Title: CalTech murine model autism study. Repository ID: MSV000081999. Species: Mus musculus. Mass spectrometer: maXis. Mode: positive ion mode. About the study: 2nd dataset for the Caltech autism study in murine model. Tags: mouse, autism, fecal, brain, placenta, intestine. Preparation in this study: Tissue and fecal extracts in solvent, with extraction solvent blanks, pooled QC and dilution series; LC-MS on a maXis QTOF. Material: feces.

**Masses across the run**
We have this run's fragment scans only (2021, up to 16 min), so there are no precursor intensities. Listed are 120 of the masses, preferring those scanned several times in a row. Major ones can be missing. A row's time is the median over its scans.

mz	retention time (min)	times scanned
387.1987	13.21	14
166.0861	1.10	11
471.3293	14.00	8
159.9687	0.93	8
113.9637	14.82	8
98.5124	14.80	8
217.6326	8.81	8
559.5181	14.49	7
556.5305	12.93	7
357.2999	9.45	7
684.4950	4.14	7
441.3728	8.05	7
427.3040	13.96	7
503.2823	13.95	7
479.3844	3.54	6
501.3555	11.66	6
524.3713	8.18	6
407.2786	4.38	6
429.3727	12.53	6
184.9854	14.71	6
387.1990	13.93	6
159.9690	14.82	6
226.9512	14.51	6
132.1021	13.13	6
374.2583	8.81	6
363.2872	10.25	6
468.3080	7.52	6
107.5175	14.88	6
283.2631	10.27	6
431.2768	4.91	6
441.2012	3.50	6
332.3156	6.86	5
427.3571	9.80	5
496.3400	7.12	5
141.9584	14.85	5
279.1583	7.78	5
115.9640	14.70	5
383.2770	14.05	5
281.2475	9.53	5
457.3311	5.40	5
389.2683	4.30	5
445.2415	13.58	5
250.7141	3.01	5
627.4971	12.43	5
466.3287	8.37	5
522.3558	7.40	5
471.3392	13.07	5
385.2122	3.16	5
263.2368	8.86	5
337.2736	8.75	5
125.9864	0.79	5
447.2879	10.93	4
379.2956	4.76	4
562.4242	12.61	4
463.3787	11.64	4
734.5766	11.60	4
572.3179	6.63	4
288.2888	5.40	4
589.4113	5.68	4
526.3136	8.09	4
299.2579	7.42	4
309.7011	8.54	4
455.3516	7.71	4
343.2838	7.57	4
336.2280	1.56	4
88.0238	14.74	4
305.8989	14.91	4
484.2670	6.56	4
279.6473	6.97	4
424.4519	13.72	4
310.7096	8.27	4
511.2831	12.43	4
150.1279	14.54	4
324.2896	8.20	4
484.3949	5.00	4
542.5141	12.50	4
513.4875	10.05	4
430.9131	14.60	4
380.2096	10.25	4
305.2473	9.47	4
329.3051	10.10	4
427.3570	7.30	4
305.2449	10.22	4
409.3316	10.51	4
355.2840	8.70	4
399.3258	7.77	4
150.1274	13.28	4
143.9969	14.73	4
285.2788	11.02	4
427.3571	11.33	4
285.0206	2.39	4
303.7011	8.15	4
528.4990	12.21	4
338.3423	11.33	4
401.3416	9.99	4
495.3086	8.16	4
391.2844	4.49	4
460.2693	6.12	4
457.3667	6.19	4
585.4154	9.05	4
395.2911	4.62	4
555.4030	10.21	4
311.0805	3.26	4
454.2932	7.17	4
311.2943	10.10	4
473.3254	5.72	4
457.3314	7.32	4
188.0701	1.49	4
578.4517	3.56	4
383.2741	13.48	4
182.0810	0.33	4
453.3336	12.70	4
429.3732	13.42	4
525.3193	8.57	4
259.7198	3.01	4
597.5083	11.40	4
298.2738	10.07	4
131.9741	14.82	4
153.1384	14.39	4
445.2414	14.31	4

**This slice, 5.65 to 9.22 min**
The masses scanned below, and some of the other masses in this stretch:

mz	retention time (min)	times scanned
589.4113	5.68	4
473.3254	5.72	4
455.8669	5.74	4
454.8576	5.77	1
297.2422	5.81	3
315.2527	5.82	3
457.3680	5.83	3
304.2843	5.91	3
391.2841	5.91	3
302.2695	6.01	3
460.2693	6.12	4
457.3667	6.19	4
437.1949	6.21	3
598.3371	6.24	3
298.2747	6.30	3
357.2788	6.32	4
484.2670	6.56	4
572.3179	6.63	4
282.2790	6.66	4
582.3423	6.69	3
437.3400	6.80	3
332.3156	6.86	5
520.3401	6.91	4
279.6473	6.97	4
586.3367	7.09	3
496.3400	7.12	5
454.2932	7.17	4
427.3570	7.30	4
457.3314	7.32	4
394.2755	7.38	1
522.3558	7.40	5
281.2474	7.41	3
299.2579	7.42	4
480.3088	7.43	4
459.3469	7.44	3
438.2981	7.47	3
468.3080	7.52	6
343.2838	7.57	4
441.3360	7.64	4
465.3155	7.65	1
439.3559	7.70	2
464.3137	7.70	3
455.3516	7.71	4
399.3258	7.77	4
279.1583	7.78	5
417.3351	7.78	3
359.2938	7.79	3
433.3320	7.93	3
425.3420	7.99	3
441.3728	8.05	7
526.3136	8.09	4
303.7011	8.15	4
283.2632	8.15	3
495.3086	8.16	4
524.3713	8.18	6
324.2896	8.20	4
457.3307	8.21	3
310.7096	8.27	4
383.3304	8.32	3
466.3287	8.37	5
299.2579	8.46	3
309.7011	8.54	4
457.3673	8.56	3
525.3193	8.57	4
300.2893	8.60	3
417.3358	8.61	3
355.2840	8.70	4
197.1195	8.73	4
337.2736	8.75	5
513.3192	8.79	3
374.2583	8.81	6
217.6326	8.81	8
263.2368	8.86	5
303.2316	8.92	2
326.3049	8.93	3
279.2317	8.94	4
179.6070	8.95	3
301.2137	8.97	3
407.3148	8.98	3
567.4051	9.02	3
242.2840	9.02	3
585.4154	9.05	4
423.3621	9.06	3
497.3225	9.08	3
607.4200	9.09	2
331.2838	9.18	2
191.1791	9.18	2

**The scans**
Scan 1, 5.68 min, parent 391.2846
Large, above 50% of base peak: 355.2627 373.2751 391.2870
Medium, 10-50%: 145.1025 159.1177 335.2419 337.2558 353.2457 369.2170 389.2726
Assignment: Ion C24H39O4+, likely [M+H]+ of C24H38O4; structure open.

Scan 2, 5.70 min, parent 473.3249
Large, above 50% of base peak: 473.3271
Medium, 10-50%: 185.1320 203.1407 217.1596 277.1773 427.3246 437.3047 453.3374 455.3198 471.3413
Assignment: Ion formula probably C29H45O5+.

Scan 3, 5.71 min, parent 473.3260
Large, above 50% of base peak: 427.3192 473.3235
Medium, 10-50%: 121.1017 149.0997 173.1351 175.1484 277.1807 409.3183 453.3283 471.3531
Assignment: Ion formula C29H45O5+; adduct and structure open.

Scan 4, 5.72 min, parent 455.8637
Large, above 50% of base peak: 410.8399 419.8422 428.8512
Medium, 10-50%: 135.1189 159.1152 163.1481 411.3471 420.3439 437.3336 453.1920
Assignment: Precursor loses HCN to 428.8512, 2 H2O to 419.8422, CH3NO to 410.8399. By mass alone: 163.1481 C12H19+. No formula scored well. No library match.

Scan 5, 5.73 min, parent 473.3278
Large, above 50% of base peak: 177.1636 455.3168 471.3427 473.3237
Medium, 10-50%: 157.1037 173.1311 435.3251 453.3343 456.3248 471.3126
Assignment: Ion formula C29H45O5+; adduct and structure open. This scan alone may not settle the call.

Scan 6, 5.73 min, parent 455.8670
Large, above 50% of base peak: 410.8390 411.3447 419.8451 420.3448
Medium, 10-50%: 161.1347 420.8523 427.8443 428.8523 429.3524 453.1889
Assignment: Precursor loses 2 H2O to 419.8451. No formula scored well. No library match.

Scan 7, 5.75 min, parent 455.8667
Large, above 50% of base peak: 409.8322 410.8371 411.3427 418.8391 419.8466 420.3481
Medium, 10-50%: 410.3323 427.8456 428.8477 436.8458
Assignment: Precursor loses 2 H2O to 419.8466. No formula scored well. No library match.

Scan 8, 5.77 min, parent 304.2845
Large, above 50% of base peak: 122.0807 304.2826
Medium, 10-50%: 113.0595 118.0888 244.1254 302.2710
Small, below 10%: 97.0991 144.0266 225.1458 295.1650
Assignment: Ion formula probably C17H38NO3+.

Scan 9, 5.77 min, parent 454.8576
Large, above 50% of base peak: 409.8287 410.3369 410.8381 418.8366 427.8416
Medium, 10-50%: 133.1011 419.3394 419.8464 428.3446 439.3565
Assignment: Precursor loses 2 H2O to 418.8366. By mass alone: 133.1011 C10H13+. No formula scored well. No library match.

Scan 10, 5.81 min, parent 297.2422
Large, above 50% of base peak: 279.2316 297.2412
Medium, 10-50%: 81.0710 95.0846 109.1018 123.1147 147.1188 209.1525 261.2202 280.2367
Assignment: Ion formula C18H33O3+; adduct and structure open. This scan alone may not settle the call. Confidence 0.98.
Peaks: 81.0710 C6H9+; 95.0846 C7H11+; 109.1018 C8H13+; 209.1525 C13H21O2+ loss of C5H12O; 261.2202 C18H29O+ loss of 2 H2O; 279.2316 C18H31O2+ loss of H2O; 297.2412 C18H33O3+ (precursor)

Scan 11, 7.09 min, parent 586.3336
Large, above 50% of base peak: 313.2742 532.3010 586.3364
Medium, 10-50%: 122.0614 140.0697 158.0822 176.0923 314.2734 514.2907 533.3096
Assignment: Ion C26H53NO11P+, likely [M+H]+ of C26H52NO11P; structure open. Confidence 0.76.
Peaks: 140.0697 C7H10NO2+; 176.0923 C7H14NO4+; 313.2742 C19H37O3+; 514.2907 C26H45NO7P+; 532.3010 C26H47NO8P+ loss of 3 H2O; 533.3096 C23H50O11P+ loss of C3H3N; 586.3364 C26H53NO11P+ (precursor)

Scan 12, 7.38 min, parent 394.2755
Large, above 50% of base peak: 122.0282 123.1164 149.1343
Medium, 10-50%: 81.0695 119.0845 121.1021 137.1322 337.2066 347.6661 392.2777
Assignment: Ion formula probably C23H40NO2S+. This scan alone may not settle the call.

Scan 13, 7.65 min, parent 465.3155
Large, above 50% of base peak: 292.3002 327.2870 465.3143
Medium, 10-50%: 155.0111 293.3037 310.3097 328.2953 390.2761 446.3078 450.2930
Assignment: Tentatively the lipid LPE O-18:2 (C23H46NO6P, [M+H]+). The selected precursor is its M+1 isotope peak. Confidence 0.52.

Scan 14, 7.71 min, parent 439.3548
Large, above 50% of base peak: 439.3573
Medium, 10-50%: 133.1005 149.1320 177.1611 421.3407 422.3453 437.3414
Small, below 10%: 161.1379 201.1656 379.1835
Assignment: Ion formula probably C30H47O2+.

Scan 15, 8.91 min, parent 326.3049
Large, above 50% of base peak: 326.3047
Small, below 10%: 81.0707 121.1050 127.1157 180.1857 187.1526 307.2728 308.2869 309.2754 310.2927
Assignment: Ion formula C20H40NO2+; adduct and structure open.

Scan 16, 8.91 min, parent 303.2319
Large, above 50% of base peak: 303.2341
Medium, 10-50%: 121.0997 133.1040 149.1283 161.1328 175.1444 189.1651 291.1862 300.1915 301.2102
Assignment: By mass alone: 161.1328 C12H17+. No formula scored well. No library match.

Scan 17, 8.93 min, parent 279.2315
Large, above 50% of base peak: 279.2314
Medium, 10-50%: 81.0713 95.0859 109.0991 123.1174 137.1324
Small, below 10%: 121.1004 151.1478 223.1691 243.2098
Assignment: Ion formula C18H31O2+; adduct and structure open. This scan alone may not settle the call.

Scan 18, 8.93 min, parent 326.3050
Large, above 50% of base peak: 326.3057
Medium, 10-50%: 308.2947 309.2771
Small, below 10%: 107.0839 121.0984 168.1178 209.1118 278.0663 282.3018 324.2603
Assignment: Ion formula C20H40NO2+; adduct and structure open.

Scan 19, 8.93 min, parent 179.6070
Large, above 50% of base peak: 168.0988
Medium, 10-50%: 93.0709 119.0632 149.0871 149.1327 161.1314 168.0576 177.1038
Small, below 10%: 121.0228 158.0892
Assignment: No formula scored well. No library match.

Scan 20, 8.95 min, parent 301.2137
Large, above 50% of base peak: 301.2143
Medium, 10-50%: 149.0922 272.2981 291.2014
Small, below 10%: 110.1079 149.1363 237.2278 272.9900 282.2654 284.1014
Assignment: Ion formula C18H30NaO2+; adduct and structure open. Another ion of the same compound would help confirm this.

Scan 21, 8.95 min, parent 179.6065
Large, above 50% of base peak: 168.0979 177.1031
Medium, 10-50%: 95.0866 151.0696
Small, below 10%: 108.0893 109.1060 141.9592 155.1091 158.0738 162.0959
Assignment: No formula scored well. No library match.

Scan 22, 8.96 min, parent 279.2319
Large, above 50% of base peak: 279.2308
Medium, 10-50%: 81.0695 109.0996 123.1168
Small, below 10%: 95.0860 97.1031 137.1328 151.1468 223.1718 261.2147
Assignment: Probably FA 18:3, C18H30O2, as [M+H]+. Confidence 0.77.
Peaks: 81.0695 C6H9+; 95.0860 C7H11+; 109.0996 C8H13+; 123.1168 C9H15+; 137.1328 C10H17+; 151.1468 C11H19+; 279.2308 C18H31O2+ (precursor)

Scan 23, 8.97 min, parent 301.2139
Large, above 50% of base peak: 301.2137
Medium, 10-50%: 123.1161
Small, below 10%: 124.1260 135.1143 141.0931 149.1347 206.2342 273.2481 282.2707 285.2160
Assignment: Elutes with scan 22, and the two masses fit one molecule, C18H30O2, as [M+H]+ there and [M+Na]+ here. That would make the ion C18H30NaO2+.

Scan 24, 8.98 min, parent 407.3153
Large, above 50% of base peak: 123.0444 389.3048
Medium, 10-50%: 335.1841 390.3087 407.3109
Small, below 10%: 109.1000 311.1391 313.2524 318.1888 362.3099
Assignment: Ion C25H43O4+, likely [M+H]+ of C25H42O4; structure open. This scan alone may not settle the call. Confidence 0.77.
Peaks: 109.1000 C8H13+; 123.0444 C7H7O2+; 313.2524 C22H33O+; 389.3048 C25H41O3+ loss of H2O; 407.3109 C25H43O4+ (precursor)

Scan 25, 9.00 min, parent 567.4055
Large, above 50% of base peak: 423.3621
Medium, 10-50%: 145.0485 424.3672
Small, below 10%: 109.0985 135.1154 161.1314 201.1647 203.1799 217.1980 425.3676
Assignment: Ion formula probably C36H55O5+. Confidence 0.88. Likely class: Prenol lipids.
Possible structures for C36H56O6 [M+H-H2O]+ (probability): CC1=C(O)C(=O)CC(OC2CC(C)(C)CC3C4=CCC5C6(C)CCC(O)C(C)(CO)C6CCC5(C)C4(C)CCC23C)O1, p=14%; something else, p=86%
Peaks: 145.0485 C6H9O4+; 201.1647 C15H21+; 203.1799 C15H23+; 423.3621 C30H47O+

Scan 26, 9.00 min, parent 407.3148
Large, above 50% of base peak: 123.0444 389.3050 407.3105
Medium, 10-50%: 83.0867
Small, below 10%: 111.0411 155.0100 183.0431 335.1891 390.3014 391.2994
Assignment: Precursor loses H2O to 389.3050. By mass alone: 83.0867 C6H11+. No formula scored well. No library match.

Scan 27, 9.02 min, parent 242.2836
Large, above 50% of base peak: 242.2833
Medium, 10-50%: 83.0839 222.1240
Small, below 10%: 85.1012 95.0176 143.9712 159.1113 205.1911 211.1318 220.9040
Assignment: Ion formula C16H36N+; adduct and structure open.

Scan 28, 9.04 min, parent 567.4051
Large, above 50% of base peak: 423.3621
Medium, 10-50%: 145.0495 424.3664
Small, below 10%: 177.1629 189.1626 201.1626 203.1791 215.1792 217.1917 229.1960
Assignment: Ion formula probably C36H55O5+. Confidence 0.88. Likely class: Prenol lipids.
Possible structures for C36H56O6 [M+H-H2O]+ (probability): CC1=C(O)C(=O)CC(OC2CC(C)(C)CC3C4=CCC5C6(C)CCC(O)C(C)(CO)C6CCC5(C)C4(C)CCC23C)O1, p=14%; something else, p=86%
Peaks: 145.0495 C6H9O4+; 177.1629 C13H21+; 189.1626 C14H21+; 201.1626 C15H21+; 203.1791 C15H23+; 215.1792 C16H23+; 423.3621 C30H47O+

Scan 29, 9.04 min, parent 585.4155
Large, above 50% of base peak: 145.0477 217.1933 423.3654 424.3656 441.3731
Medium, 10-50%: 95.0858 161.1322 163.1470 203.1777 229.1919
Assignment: Ion formula probably C36H57O6+.

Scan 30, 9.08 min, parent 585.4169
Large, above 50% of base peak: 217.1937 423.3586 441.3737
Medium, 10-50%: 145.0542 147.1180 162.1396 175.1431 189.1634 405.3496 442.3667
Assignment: Ion formula probably C36H57O6+. Confidence 0.59.
Peaks: 189.1634 C14H21+; 217.1937 C16H25+; 405.3496 C30H45+; 423.3586 C30H47O+; 441.3737 C30H49O2+

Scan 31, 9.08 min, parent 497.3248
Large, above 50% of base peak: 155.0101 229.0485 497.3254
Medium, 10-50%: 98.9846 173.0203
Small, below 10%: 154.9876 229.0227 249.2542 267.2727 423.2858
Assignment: Probably LPG O-18:1, C24H49O8P, as [M+H]+. Confidence 0.85.
Peaks: 98.9846 H4O4P+; 154.9876 C6H4O3P+; 155.0101 C3H8O5P+; 173.0203 C3H10O6P+; 423.2858 C21H44O6P+ loss of C3H6O2; 497.3254 C24H50O8P+ (precursor)

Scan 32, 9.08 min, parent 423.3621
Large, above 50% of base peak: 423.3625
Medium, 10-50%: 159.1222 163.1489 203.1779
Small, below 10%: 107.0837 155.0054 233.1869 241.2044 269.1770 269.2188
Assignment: Ion formula probably C30H47O+. This scan alone may not settle the call.

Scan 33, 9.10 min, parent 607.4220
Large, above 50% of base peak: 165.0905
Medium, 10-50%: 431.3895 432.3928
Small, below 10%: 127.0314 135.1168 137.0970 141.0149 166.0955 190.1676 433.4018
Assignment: Ion C35H59O8+, likely [M+H]+ of C35H58O8; structure open. Confidence 0.70. Likely class: Prenol lipids.
Peaks: 135.1168 C10H15+; 137.0970 C9H13O+; 165.0905 C10H13O2+; 431.3895 C29H51O2+; 433.4018 C29H53O2+

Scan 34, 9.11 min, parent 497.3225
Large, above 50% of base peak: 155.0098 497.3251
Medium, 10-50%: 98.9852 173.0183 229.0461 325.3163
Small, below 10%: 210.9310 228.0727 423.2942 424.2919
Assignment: Probably LPG O-18:1, C24H49O8P, as [M+H]+. Confidence 0.86.
Peaks: 98.9852 H4O4P+; 155.0098 C3H8O5P+; 229.0461 C6H14O7P+; 497.3251 C24H50O8P+ (precursor)

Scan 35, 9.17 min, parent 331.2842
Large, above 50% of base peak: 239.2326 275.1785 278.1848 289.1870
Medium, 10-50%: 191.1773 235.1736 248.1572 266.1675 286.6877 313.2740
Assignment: Ion formula C19H39O4+; adduct and structure open. This scan alone may not settle the call. Much of the strong signal is not assigned to this ion.

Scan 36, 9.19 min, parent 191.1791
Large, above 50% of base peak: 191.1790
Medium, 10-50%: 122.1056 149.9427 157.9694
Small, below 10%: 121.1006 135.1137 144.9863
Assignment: Ion formula probably C14H23+. Possibly formed in the source.

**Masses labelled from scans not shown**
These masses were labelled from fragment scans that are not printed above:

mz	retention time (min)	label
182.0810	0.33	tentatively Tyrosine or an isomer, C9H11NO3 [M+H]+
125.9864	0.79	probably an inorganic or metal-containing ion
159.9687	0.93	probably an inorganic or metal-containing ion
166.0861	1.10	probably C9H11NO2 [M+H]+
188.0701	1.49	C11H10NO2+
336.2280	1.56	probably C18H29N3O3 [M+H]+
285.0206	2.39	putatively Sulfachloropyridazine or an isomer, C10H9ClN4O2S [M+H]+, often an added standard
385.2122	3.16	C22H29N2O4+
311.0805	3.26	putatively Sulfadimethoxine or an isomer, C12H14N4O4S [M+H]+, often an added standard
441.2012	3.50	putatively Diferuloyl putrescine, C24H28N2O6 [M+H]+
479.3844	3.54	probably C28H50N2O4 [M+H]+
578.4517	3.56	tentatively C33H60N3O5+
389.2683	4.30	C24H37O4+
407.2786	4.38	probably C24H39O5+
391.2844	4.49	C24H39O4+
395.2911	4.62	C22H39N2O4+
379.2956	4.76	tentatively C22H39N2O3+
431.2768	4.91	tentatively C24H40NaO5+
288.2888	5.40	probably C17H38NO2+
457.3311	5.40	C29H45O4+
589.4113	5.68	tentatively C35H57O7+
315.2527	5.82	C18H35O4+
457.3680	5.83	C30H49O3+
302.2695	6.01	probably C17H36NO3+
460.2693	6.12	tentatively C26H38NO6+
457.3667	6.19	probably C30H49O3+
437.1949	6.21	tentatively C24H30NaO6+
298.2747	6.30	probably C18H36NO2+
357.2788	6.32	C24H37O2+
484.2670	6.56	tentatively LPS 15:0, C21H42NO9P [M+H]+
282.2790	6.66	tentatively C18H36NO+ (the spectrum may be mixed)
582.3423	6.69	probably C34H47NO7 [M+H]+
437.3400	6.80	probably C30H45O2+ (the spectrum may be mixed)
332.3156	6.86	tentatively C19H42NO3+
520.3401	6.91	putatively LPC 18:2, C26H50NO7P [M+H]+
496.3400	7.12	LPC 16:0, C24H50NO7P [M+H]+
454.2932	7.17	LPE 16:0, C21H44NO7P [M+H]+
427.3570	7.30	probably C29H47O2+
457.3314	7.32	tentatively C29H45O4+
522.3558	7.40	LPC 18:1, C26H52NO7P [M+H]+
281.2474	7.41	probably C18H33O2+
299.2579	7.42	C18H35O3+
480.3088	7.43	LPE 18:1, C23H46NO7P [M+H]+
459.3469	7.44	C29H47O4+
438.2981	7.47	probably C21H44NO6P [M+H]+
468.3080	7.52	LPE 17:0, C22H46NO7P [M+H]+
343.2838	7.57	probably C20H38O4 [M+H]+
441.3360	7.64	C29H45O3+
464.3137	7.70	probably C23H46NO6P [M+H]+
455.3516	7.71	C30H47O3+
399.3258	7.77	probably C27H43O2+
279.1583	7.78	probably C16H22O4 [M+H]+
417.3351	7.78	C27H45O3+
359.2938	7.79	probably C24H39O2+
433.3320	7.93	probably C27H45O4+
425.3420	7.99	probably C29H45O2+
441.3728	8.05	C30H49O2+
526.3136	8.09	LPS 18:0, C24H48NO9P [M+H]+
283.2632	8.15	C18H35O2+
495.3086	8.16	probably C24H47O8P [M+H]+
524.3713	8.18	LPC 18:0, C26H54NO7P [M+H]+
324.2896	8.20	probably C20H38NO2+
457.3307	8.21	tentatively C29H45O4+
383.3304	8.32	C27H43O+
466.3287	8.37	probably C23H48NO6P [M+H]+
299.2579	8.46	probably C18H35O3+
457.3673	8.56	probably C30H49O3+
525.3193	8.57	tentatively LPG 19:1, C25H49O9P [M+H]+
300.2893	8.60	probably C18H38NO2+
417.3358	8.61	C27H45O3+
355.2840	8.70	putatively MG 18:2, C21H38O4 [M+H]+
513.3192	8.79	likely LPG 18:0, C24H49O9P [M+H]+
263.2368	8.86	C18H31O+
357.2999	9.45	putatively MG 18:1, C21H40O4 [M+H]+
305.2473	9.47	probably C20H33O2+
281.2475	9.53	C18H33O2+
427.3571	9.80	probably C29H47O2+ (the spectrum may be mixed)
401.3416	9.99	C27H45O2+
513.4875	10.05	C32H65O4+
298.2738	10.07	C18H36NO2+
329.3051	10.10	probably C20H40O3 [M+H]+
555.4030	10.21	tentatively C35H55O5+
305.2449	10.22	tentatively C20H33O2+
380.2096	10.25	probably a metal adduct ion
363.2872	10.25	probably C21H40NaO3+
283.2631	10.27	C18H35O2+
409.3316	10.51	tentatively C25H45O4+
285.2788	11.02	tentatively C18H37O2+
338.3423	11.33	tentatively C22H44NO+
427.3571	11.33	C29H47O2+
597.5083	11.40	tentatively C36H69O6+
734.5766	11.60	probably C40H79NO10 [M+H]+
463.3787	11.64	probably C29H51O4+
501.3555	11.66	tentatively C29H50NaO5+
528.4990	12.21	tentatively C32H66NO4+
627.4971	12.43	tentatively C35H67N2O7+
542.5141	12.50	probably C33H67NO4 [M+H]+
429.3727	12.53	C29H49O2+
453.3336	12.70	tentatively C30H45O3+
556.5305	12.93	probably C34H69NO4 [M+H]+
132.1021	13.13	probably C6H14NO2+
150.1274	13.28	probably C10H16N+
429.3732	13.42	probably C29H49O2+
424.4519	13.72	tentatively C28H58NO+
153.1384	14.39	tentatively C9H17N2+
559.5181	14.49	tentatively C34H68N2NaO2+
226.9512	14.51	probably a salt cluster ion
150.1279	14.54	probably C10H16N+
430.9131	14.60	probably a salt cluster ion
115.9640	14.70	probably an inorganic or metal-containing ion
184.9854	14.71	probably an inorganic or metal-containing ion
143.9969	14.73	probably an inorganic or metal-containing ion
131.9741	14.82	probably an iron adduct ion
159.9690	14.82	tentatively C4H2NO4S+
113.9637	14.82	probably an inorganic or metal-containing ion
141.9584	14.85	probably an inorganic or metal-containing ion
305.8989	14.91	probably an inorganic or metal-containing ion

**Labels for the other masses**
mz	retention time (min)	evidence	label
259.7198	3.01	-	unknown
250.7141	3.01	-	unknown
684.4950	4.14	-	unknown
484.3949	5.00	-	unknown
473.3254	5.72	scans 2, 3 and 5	tentatively C29H45O5+
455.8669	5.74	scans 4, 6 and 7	unknown
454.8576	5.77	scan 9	unknown
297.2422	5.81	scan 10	probably C18H33O3+
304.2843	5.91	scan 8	tentatively C17H38NO3+
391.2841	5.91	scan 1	probably C24H38O4 [M+H]+
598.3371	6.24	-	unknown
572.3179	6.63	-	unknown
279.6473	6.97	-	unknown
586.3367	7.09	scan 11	probably C26H52NO11P [M+H]+
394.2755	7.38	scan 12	tentatively C23H40NO2S+
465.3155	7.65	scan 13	perhaps an isotope peak of C23H47NO6P+
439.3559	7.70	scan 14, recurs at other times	tentatively C30H47O2+ (perhaps background, or a peak's tail)
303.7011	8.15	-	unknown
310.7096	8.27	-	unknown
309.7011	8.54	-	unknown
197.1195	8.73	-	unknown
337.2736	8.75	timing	probably [M+H-H2O]+ of the molecule that gives 355.2840 (putatively MG 18:2)
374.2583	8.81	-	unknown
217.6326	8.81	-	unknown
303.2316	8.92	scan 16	unknown
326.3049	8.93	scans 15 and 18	probably C20H40NO2+
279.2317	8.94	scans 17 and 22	likely FA 18:3, C18H30O2 [M+H]+
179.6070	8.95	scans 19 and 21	unknown
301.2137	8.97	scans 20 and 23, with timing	probably [M+Na]+ of the molecule that gives 279.2317 (likely FA 18:3)
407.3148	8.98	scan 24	probably C25H42O4 [M+H]+
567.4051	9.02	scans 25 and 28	tentatively C36H55O5+
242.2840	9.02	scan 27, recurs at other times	probably C16H36N+ (perhaps background, or a peak's tail)
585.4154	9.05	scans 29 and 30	tentatively C36H57O6+
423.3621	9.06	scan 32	tentatively C30H47O+
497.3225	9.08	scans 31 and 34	likely LPG O-18:1, C24H49O8P [M+H]+
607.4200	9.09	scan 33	probably C35H58O8 [M+H]+
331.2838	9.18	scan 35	probably C19H39O4+ (the spectrum may be mixed)
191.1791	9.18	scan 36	tentatively C14H23+
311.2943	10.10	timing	probably [M+H-H2O]+ of the molecule that gives 329.3051 (C20H40O3)
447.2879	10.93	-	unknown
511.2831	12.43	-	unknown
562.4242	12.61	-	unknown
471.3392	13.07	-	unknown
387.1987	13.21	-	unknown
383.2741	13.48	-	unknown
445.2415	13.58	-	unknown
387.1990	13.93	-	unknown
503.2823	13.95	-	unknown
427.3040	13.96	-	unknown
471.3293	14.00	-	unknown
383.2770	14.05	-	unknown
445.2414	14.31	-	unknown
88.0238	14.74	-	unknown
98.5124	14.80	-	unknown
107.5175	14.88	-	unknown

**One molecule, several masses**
- At 8.70 min, 2 masses probably come from one molecule, putatively MG 18:2 (C21H38O4): 355.2840 [M+H]+ and 337.2736 [M+H-H2O]+.
- At 8.94 min, 2 masses probably come from one molecule, likely FA 18:3 (C18H30O2): 279.2317 [M+H]+ and 301.2137 [M+Na]+.
- At 10.10 min, 2 masses probably come from one molecule, C20H40O3: 329.3051 [M+H]+ and 311.2943 [M+H-H2O]+.